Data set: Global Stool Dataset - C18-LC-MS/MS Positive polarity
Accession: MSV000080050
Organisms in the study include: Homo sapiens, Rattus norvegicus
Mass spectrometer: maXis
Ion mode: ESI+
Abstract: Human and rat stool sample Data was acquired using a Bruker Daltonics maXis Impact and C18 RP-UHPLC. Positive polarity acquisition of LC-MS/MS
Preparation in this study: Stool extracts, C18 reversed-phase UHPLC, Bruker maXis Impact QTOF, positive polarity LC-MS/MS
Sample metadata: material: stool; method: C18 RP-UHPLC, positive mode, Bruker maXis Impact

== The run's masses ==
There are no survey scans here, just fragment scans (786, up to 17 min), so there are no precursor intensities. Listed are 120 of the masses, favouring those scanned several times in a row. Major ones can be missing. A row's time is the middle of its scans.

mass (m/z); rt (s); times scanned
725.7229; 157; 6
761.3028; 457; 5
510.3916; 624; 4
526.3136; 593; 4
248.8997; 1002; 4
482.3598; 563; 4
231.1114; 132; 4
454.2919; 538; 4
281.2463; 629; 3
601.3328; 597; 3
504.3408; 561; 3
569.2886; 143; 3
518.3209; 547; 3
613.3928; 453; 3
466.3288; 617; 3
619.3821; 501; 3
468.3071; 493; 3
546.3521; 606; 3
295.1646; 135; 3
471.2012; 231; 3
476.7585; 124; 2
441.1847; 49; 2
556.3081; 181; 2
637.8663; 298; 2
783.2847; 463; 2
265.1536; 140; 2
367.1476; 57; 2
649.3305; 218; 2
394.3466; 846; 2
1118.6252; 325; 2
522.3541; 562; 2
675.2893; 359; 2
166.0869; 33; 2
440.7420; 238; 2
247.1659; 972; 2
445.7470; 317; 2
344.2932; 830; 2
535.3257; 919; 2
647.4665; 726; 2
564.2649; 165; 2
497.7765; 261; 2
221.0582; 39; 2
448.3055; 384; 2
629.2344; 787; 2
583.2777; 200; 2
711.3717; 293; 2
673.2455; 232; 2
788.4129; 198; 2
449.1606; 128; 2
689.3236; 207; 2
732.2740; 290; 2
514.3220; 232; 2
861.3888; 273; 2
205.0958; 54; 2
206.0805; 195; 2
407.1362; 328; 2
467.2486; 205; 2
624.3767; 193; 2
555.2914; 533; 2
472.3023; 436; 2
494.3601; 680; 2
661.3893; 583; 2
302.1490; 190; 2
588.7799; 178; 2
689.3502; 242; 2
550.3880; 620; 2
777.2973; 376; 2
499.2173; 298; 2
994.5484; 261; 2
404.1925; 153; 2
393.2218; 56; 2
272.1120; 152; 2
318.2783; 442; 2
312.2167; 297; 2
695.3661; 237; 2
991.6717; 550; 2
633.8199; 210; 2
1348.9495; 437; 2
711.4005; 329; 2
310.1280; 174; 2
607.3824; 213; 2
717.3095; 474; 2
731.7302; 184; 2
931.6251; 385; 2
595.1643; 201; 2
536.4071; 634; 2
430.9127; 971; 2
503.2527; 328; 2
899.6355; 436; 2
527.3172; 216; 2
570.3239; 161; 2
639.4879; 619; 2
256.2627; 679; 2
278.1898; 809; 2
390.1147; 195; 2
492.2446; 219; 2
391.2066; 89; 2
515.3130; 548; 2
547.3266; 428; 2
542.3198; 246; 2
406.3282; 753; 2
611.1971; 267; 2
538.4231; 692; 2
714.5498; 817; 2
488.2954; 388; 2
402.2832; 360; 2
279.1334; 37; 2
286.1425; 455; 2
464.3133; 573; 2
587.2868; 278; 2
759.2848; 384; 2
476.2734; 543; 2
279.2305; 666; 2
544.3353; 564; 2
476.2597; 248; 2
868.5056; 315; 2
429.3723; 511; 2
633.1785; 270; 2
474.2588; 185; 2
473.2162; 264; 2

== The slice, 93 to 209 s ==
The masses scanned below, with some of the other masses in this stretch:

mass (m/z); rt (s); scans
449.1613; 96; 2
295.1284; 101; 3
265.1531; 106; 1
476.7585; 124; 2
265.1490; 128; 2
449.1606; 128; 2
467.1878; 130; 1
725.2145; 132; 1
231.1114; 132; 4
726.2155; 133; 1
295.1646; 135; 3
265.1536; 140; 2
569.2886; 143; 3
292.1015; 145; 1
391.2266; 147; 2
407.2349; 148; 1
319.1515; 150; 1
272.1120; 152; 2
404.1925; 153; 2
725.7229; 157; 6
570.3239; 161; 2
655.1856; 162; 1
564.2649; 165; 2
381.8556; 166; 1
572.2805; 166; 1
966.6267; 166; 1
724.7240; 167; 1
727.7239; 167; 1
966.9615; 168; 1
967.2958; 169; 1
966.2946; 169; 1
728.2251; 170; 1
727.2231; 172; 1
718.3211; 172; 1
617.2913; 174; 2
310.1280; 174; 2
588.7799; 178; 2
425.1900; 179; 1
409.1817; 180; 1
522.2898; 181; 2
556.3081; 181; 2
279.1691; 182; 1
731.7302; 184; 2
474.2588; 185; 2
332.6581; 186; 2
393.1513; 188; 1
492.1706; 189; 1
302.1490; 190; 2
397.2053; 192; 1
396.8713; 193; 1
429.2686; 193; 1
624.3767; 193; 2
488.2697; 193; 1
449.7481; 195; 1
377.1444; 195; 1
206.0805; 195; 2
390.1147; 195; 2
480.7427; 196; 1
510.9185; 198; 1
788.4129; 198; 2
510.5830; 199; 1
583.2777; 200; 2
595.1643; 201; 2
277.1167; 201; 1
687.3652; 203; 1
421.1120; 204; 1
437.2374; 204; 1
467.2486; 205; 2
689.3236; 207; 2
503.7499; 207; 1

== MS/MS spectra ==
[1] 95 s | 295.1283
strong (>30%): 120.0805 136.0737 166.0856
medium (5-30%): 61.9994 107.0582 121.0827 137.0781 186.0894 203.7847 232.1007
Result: Ion C14H19N2O5+, likely [M+H]+ of C14H18N2O5; structure open.
Candidates for C14H18N2O5 [M+H]+, with the chance of each: 0.38 Glutamylphenylalanine, NC(CCC(=O)NC(Cc1ccccc1)C(=O)O)C(=O)O; 0.62 other
Peak formulas, by exact mass: 120.0805 C8H10N+; 166.0856 C9H12NO2+

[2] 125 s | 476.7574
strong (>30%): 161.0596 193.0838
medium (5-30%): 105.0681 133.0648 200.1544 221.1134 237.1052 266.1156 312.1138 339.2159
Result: Not annotated.

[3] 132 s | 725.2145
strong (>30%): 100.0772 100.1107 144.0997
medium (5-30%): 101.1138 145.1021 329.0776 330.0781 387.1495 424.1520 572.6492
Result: By mass alone: 100.1107 C6H14N+.

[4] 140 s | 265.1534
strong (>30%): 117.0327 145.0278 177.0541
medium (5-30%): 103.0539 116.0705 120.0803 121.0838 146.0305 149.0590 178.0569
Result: Level 3: C14H20N2O3 | [M+H]+ | Feruloylputrescine or isomer | COc1cc(C=CC(=O)NCCCCN)ccc1O. Class: Cinnamic acids and derivatives.
Peak formulas, by exact mass: 103.0539 C8H7+; 117.0327 C8H5O+; 145.0278 C9H5O2+; 149.0590 C9H9O2+; 177.0541 C10H9O3+

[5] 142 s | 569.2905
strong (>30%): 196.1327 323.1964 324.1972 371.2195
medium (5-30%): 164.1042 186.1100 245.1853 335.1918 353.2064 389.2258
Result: Neutral losses: C6H12O6 to 389.2258, C12H20O10 to 245.1853.

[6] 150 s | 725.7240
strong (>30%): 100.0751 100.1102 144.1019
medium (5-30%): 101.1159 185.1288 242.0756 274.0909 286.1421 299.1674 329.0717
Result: By mass alone: 144.1019 C7H14NO2+.

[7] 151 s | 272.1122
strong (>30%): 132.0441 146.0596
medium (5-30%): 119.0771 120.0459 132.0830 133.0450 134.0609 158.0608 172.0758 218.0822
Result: Ion C12H18NO6+, likely [M+H]+ of C12H17NO6; structure open.
Candidates for C12H17NO6 [M+H]+, with the chance of each: 0.40 O=C(O)c1ccccc1NCC(O)C(O)C(O)CO; 0.06 1-(2-aminophenyl)-2,3,4,5,6-pentahydroxyhexan-1-one, Nc1ccccc1C(=O)C(O)C(O)C(O)C(O)CO; 0.54 other
Peak formulas, by exact mass: 132.0441 C8H6NO+; 146.0596 C9H8NO+; 172.0758 C11H10NO+

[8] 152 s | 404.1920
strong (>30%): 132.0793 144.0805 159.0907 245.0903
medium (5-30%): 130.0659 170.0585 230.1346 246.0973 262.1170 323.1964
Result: Tentative composition C19H26N5O5+.
Peak formulas, by exact mass: 144.0805 C10H10N+; 159.0907 C10H11N2+; 245.0903 C13H13N2O3+; 246.0973 C11H12N5O2+; 262.1170 C13H16N3O3+

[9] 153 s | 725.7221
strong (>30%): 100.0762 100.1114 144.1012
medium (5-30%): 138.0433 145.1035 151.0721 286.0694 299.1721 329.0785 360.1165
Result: By mass alone: 100.1114 C6H14N+, 100.0762 C5H10NO+.

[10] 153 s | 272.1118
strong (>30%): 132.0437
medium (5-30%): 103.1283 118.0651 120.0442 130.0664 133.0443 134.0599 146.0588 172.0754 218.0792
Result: [M+H]+ of C12H17NO6; a weak lead is O=C(O)c1ccccc1NCC(O)C(O)C(O)CO or something close to it.
Candidates for C12H17NO6 [M+H]+, with the chance of each: 0.40 O=C(O)c1ccccc1NCC(O)C(O)C(O)CO; 0.60 other
Peak formulas, by exact mass: 118.0651 C8H8N+; 120.0442 C7H6NO+; 132.0437 C8H6NO+; 134.0599 C8H8NO+; 146.0588 C9H8NO+; 172.0754 C11H10NO+; 218.0792 C12H12NO3+

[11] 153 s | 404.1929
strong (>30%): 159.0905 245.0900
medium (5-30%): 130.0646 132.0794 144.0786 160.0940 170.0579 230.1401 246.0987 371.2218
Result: Ion C19H26N5O5+, likely [M+H]+ of C19H25N5O5; structure open. Class: Polypeptides. This scan alone may not settle the call.
Candidates for C19H25N5O5 [M+H]+, with the chance of each: 0.18 CC(N)C(=O)NC(C)C(=O)NC(Cc1c[nH]c2ccccc12)C(=O)NCC(=O)O (in silico); 0.82 other
Peak formulas, by exact mass: 130.0646 C9H8N+; 132.0794 C9H10N+; 159.0905 C10H11N2+; 230.1401 C12H16N5+; 246.0987 C11H12N5O2+

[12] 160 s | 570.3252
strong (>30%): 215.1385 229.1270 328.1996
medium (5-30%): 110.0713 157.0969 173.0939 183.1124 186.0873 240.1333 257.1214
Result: Tentative composition C25H44N7O8+. This scan alone may not settle the call.
Peak formulas, by exact mass: 110.0713 C5H8N3+; 157.0969 C7H13N2O2+; 173.0939 C10H11N3+•; 183.1124 C9H15N2O2+; 186.0873 C7H12N3O3+; 215.1385 C10H19N2O3+; 229.1270 C7H15N7O2+•; 240.1333 C11H18N3O3+; 257.1214 C9H21O8+

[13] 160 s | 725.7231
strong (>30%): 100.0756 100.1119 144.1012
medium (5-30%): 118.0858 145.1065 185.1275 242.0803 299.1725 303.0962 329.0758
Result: By mass alone: 118.0858 C5H12NO2+, 100.1119 C6H14N+.

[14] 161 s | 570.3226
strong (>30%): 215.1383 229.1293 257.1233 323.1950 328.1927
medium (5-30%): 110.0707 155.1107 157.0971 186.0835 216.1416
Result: Tentative composition C25H44N7O8+. This scan alone may not settle the call.
Peak formulas, by exact mass: 110.0707 C5H8N3+; 157.0971 C7H13N2O2+; 215.1383 C10H19N2O3+; 229.1293 C9H17N4O3+; 323.1950 C17H27N2O4+; 328.1927 C9H26N7O6+

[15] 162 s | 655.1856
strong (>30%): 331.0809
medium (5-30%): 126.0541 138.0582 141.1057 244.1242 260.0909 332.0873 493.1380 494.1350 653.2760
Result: Composition C29H35O17+; not identified further.
Peak formulas, by exact mass: 331.0809 C17H15O7+; 332.0873 C17H16O7+•

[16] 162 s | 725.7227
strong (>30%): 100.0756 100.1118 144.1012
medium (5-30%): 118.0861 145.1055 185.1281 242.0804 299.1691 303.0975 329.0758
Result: By mass alone: 118.0861 C5H12NO2+, 100.1118 C6H14N+.

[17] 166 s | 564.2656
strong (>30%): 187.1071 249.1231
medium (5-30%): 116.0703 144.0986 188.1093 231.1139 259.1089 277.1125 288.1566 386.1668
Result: Ion C26H38N5O9+, likely [M+H]+ of C26H37N5O9; structure open. This scan alone may not settle the call.
Candidates for C26H37N5O9 [M+H]+, with the chance of each: 0.11 CC(NC(=O)C1CCCN1C(=O)C(NC(=O)C(Cc1ccccc1)NC(=O)C(N)CCC(=O)O)C(C)O)C(=O)O (in silico); 0.89 other
Peak formulas, by exact mass: 116.0703 C5H10NO2+; 187.1071 C8H15N2O3+; 249.1231 C13H17N2O3+; 259.1089 C17H13N3+•; 277.1125 C9H17N4O6+; 386.1668 C15H24N5O7+

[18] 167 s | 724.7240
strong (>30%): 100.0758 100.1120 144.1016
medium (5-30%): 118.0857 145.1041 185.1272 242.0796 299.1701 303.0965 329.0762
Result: By mass alone: 118.0857 C5H12NO2+, 100.1120 C6H14N+, 100.0758 C5H10NO+.

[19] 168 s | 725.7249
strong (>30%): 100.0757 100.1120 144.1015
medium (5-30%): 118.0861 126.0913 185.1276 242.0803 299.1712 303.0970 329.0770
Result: By mass alone: 126.0913 C7H12NO+, 118.0861 C5H12NO2+, 100.1120 C6H14N+, 100.0757 C5H10NO+.

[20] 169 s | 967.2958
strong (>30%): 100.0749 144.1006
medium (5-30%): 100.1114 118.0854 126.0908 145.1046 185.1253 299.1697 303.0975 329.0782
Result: By mass alone: 118.0854 C5H12NO2+, 100.1114 C6H14N+.

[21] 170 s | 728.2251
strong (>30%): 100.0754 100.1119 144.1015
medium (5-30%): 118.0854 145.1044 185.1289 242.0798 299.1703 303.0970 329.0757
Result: By mass alone: 118.0854 C5H12NO2+, 100.1119 C6H14N+.

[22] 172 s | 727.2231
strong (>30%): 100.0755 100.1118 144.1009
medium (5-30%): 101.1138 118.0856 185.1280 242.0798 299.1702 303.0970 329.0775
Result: By mass alone: 118.0856 C5H12NO2+, 100.1118 C6H14N+.

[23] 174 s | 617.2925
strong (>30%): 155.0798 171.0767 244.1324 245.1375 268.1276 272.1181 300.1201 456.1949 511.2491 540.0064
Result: Tentative composition C29H41N6O9+. Another ion of the same compound would help confirm this.
Peak formulas, by exact mass: 155.0798 C5H9N5O+•; 171.0767 C7H11N2O3+; 244.1324 C15H18NO2+; 268.1276 C12H18N3O4+; 456.1949 C20H30N3O9+; 511.2491 C22H35N6O8+

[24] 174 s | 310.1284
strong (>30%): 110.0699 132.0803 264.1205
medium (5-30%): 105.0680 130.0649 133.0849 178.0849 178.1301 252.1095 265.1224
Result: Tentative composition C15H20NO6+.
Peak formulas, by exact mass: 130.0649 C9H8N+; 132.0803 C9H10N+; 178.0849 C10H12NO2+; 264.1205 C14H18NO4+

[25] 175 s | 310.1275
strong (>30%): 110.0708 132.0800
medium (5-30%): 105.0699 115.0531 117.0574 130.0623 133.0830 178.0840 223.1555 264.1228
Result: Ion C15H20NO6+, likely [M+H]+ of C15H19NO6; structure open. Class: Carboxylic acids and derivatives. This scan alone may not settle the call.
Peak formulas, by exact mass: 105.0699 C8H9+; 115.0531 C9H7+; 117.0574 C8H7N+•; 132.0800 C9H10N+; 264.1228 C14H18NO4+

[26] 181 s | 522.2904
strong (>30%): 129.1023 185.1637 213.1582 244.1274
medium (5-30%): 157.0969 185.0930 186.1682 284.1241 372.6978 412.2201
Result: Ion C25H40N5O7+, likely [M+H]+ of C25H39N5O7; structure open. This scan alone may not settle the call.
Peak formulas, by exact mass: 129.1023 C6H13N2O+; 157.0969 C7H13N2O2+; 185.0930 C11H11N3+•; 185.1637 C10H21N2O+; 213.1582 C11H21N2O2+; 244.1274 C10H18N3O4+; 284.1241 C12H18N3O5+

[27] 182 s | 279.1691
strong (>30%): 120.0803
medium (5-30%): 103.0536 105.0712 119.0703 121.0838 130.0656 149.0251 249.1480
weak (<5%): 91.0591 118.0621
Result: Ion C15H23N2O3+, likely [M+H]+ of C15H22N2O3; structure open. Class: Carboxylic acids and derivatives.
Peak formulas, by exact mass: 103.0536 C8H7+; 119.0703 C5H11O3+; 120.0803 C8H10N+; 130.0656 C9H8N+

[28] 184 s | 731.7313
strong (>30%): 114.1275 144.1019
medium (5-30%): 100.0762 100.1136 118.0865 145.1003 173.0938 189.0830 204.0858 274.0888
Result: By mass alone: 145.1003 C11H13+, 144.1019 C7H14NO2+, 118.0865 C5H12NO2+, 114.1275 C7H16N+, 100.0762 C5H10NO+.

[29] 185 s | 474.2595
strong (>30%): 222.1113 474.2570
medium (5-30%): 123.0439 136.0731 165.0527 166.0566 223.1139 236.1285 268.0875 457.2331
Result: [M+H]+ of C25H35N3O6; a weak lead is Di-dihydrocaffeoyl spermidine, O=C(CCc1ccc(O)c(O)c1)NCCCCNCCCNC(=O)CCc1ccc(O)c(O)c1 or something close to it.
Candidates for C25H35N3O6 [M+H]+, with the chance of each: 0.22 Di-dihydrocaffeoyl spermidine, O=C(CCc1ccc(O)c(O)c1)NCCCCNCCCNC(=O)CCc1ccc(O)c(O)c1; 0.78 other
Peak formulas, by exact mass: 123.0439 C7H7O2+; 165.0527 C7H7N3O2+•; 222.1113 C12H16NO3+; 236.1285 C13H18NO3+; 457.2331 C25H33N2O6+; 474.2570 precursor

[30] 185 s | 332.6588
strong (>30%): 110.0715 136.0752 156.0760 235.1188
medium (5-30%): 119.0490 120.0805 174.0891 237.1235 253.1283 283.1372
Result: By mass alone: 120.0805 C8H10N+.

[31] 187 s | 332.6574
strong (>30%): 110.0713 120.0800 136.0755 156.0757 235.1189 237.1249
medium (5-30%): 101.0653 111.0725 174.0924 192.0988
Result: By mass alone: 120.0800 C8H10N+.

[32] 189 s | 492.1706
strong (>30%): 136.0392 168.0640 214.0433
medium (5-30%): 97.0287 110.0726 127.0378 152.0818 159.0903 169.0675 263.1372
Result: Tentatively COC(=O)C1(O)CC(OC(C)=O)C(NC(C)=O)C(C(OC(C)=O)C(COC(C)=O)OC(C)=O)O1 (C20H29NO13, [M+H]+).
Candidates for C20H29NO13 [M+H]+, with the chance of each: 0.51 COC(=O)C1(O)CC(OC(C)=O)C(NC(C)=O)C(C(OC(C)=O)C(COC(C)=O)OC(C)=O)O1; 0.03 COC(=O)Cc1cccc(=O)n1C1OC(CO)C(O)C(OC2OC(CO)C(O)C(O)C2O)C1O (in silico); 0.46 other
Peak formulas, by exact mass: 97.0287 C5H5O2+; 127.0378 C6H7O3+; 136.0392 C7H6NO2+; 152.0818 C9H12O2+•; 168.0640 C8H10NO3+

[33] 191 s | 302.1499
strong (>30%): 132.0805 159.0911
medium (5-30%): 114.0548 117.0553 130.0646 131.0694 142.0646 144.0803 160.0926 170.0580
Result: [M+H]+ of C16H19N3O3; probably trp-pro, NC(Cc1c[nH]c2ccccc12)C(=O)N1CCCC1C(=O)O or a near isomer.
Peak formulas, by exact mass: 114.0548 C5H8NO2+; 117.0553 C5H9O3+; 130.0646 C9H8N+; 132.0805 C9H10N+; 142.0646 C10H8N+; 144.0803 C10H10N+; 159.0911 C10H11N2+

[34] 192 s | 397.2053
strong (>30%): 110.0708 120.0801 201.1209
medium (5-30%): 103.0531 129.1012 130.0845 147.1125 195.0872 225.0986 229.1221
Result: By mass alone: 120.0801 C8H10N+, 103.0531 C8H7+.

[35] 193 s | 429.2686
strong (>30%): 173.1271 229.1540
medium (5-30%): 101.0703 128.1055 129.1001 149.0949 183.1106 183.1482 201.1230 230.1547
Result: Ion C20H37N4O6+, likely [M+H]+ of C20H36N4O6; structure open.
Candidates for C20H36N4O6 [M+H]+, with the chance of each: 0.07 CCC(C)C(NC(=O)C1CCCN1C(=O)C(NC(=O)C(N)C(C)O)C(C)C)C(=O)O (in silico); 0.06 CC(C)CC(NC(=O)C1CCCN1C(=O)C(NC(=O)C(N)C(C)O)C(C)C)C(=O)O (in silico); 0.87 other
Peak formulas, by exact mass: 101.0703 C4H9N2O+; 149.0949 C10H13O+; 173.1271 C8H17N2O2+; 183.1482 C10H19N2O+; 201.1230 C9H17N2O3+; 229.1540 C11H21N2O3+

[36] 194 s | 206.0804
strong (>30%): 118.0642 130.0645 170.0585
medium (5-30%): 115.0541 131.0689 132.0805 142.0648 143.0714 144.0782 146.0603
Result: Level 3: C11H11NO3 | [M+H]+ | Indolelactic acid or isomer | OC(Cc1c[nH]c2ccccc12)C(=O)O. (Indoles and derivatives).
Peak formulas, by exact mass: 115.0541 C9H7+; 118.0642 C8H8N+; 130.0645 C9H8N+; 132.0805 C9H10N+; 142.0648 C10H8N+; 143.0714 C10H9N+•; 146.0603 C9H8NO+; 170.0585 C11H8NO+

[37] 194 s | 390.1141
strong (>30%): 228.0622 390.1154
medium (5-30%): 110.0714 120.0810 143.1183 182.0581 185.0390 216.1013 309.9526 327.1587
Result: Neutral losses: C6H10O5 to 228.0622. By mass alone: 143.1183 C7H15N2O+, 120.0810 C8H10N+.

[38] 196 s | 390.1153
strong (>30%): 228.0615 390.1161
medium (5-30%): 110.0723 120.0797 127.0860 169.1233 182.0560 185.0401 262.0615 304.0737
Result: Neutral losses: C6H10O5 to 228.0615. By mass alone: 120.0797 C8H10N+.

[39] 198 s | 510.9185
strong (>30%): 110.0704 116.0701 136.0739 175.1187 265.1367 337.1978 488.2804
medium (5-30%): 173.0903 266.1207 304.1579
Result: By mass alone: 116.0701 C5H10NO2+, 110.0704 C5H8N3+.

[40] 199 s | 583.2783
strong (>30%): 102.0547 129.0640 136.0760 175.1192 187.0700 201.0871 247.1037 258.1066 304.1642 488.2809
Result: By mass alone: 136.0760 C8H10NO+, 102.0547 C4H8NO2+.

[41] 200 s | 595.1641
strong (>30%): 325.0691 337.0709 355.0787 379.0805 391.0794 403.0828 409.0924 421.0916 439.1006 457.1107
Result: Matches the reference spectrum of Vicenin 2. Formula C27H30O15, ion [M+H]+, structure O=c1cc(-c2ccc(O)cc2)oc2c(C3OC(CO)C(O)C(O)C3O)c(O)c(C3OC(CO)C(O)C(O)C3O)c(O)c12. Could also be 5,7-dihydroxy-3-(4-hydroxyphenyl)-6,8-bis[3,4,5-trihydroxy-6-(hydroxymethyl)oxan-2-yl]chromen-4-one (O=c1c(-c2ccc(O)cc2)coc2c(C3OC(CO)C(O)C(O)C3O)c(O)c(C3OC(CO)C(O)C(O)C3O)c(O)c12). (Flavonoids).
Peak formulas, by exact mass: 325.0691 C18H13O6+; 337.0709 C19H13O6+; 355.0787 C19H15O7+; 457.1107 C23H21O10+

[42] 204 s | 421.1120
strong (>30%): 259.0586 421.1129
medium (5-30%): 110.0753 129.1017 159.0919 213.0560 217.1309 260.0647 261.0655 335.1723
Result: Neutral losses: C6H10O5 to 259.0586.

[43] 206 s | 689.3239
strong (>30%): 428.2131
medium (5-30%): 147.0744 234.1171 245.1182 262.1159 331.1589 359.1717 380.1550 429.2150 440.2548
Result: Ion C31H45N8O10+, likely [M+H]+ of C31H44N8O10; structure open. This scan alone may not settle the call.
Peak formulas, by exact mass: 428.2131 C18H30N5O7+

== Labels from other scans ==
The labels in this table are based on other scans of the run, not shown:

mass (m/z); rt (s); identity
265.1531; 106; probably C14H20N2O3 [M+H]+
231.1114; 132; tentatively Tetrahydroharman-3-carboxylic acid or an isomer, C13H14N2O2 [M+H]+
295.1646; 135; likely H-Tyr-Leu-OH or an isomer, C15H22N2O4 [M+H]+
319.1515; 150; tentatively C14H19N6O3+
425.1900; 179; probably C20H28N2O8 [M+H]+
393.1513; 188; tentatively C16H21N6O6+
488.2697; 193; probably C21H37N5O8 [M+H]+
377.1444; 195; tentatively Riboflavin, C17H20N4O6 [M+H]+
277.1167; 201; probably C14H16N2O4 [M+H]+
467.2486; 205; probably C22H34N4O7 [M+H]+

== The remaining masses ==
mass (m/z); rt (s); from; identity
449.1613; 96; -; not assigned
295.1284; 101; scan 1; probably C14H18N2O5 [M+H]+
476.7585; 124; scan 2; not assigned
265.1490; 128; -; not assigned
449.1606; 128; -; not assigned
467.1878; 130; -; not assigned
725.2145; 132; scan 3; not assigned
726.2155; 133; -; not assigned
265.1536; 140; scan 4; tentatively Feruloylputrescine or an isomer, C14H20N2O3 [M+H]+
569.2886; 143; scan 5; not assigned
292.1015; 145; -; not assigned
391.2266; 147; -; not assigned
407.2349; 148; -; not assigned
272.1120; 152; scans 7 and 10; tentatively O=C(O)c1ccccc1NCC(O)C(O)C(O)CO or an isomer, C12H17NO6 [M+H]+
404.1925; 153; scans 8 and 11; probably C19H25N5O5 [M+H]+
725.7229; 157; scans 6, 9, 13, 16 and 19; not assigned
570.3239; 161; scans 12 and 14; tentatively C25H44N7O8+
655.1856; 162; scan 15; C29H35O17+
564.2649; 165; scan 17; probably C26H37N5O9 [M+H]+
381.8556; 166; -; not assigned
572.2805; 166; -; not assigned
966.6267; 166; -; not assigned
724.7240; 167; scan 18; not assigned
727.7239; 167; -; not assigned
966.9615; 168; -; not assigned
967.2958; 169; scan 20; not assigned
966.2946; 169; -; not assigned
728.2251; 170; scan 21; not assigned
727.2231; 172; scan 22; not assigned
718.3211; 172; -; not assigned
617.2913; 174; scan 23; tentatively C29H41N6O9+
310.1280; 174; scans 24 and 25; probably C15H19NO6 [M+H]+
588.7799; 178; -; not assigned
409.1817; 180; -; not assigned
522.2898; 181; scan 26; probably C25H39N5O7 [M+H]+
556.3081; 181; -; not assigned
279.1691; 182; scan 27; probably C15H22N2O3 [M+H]+
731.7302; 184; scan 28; not assigned
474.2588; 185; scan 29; tentatively Di-dihydrocaffeoyl spermidine or an isomer, C25H35N3O6 [M+H]+
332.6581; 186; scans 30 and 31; not assigned
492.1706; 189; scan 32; tentatively COC(=O)C1(O)CC(OC(C)=O)C(NC(C)=O)C(C(OC(C)=O)C(COC(C)=O)OC(C)=O)O1, C20H29NO13 [M+H]+
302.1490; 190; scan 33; likely trp-pro or an isomer, C16H19N3O3 [M+H]+
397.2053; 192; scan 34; not assigned
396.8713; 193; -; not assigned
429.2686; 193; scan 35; probably C20H36N4O6 [M+H]+
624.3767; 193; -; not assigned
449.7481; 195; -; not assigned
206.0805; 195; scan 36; tentatively Indolelactic acid or an isomer, C11H11NO3 [M+H]+
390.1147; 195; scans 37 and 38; not assigned
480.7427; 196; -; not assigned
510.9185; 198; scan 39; not assigned
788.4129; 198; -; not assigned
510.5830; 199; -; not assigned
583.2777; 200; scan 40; not assigned
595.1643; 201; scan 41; putatively Vicenin 2 or an isomer, C27H30O15 [M+H]+
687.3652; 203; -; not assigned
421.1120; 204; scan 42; not assigned
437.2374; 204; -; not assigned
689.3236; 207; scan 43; probably C31H44N8O10 [M+H]+
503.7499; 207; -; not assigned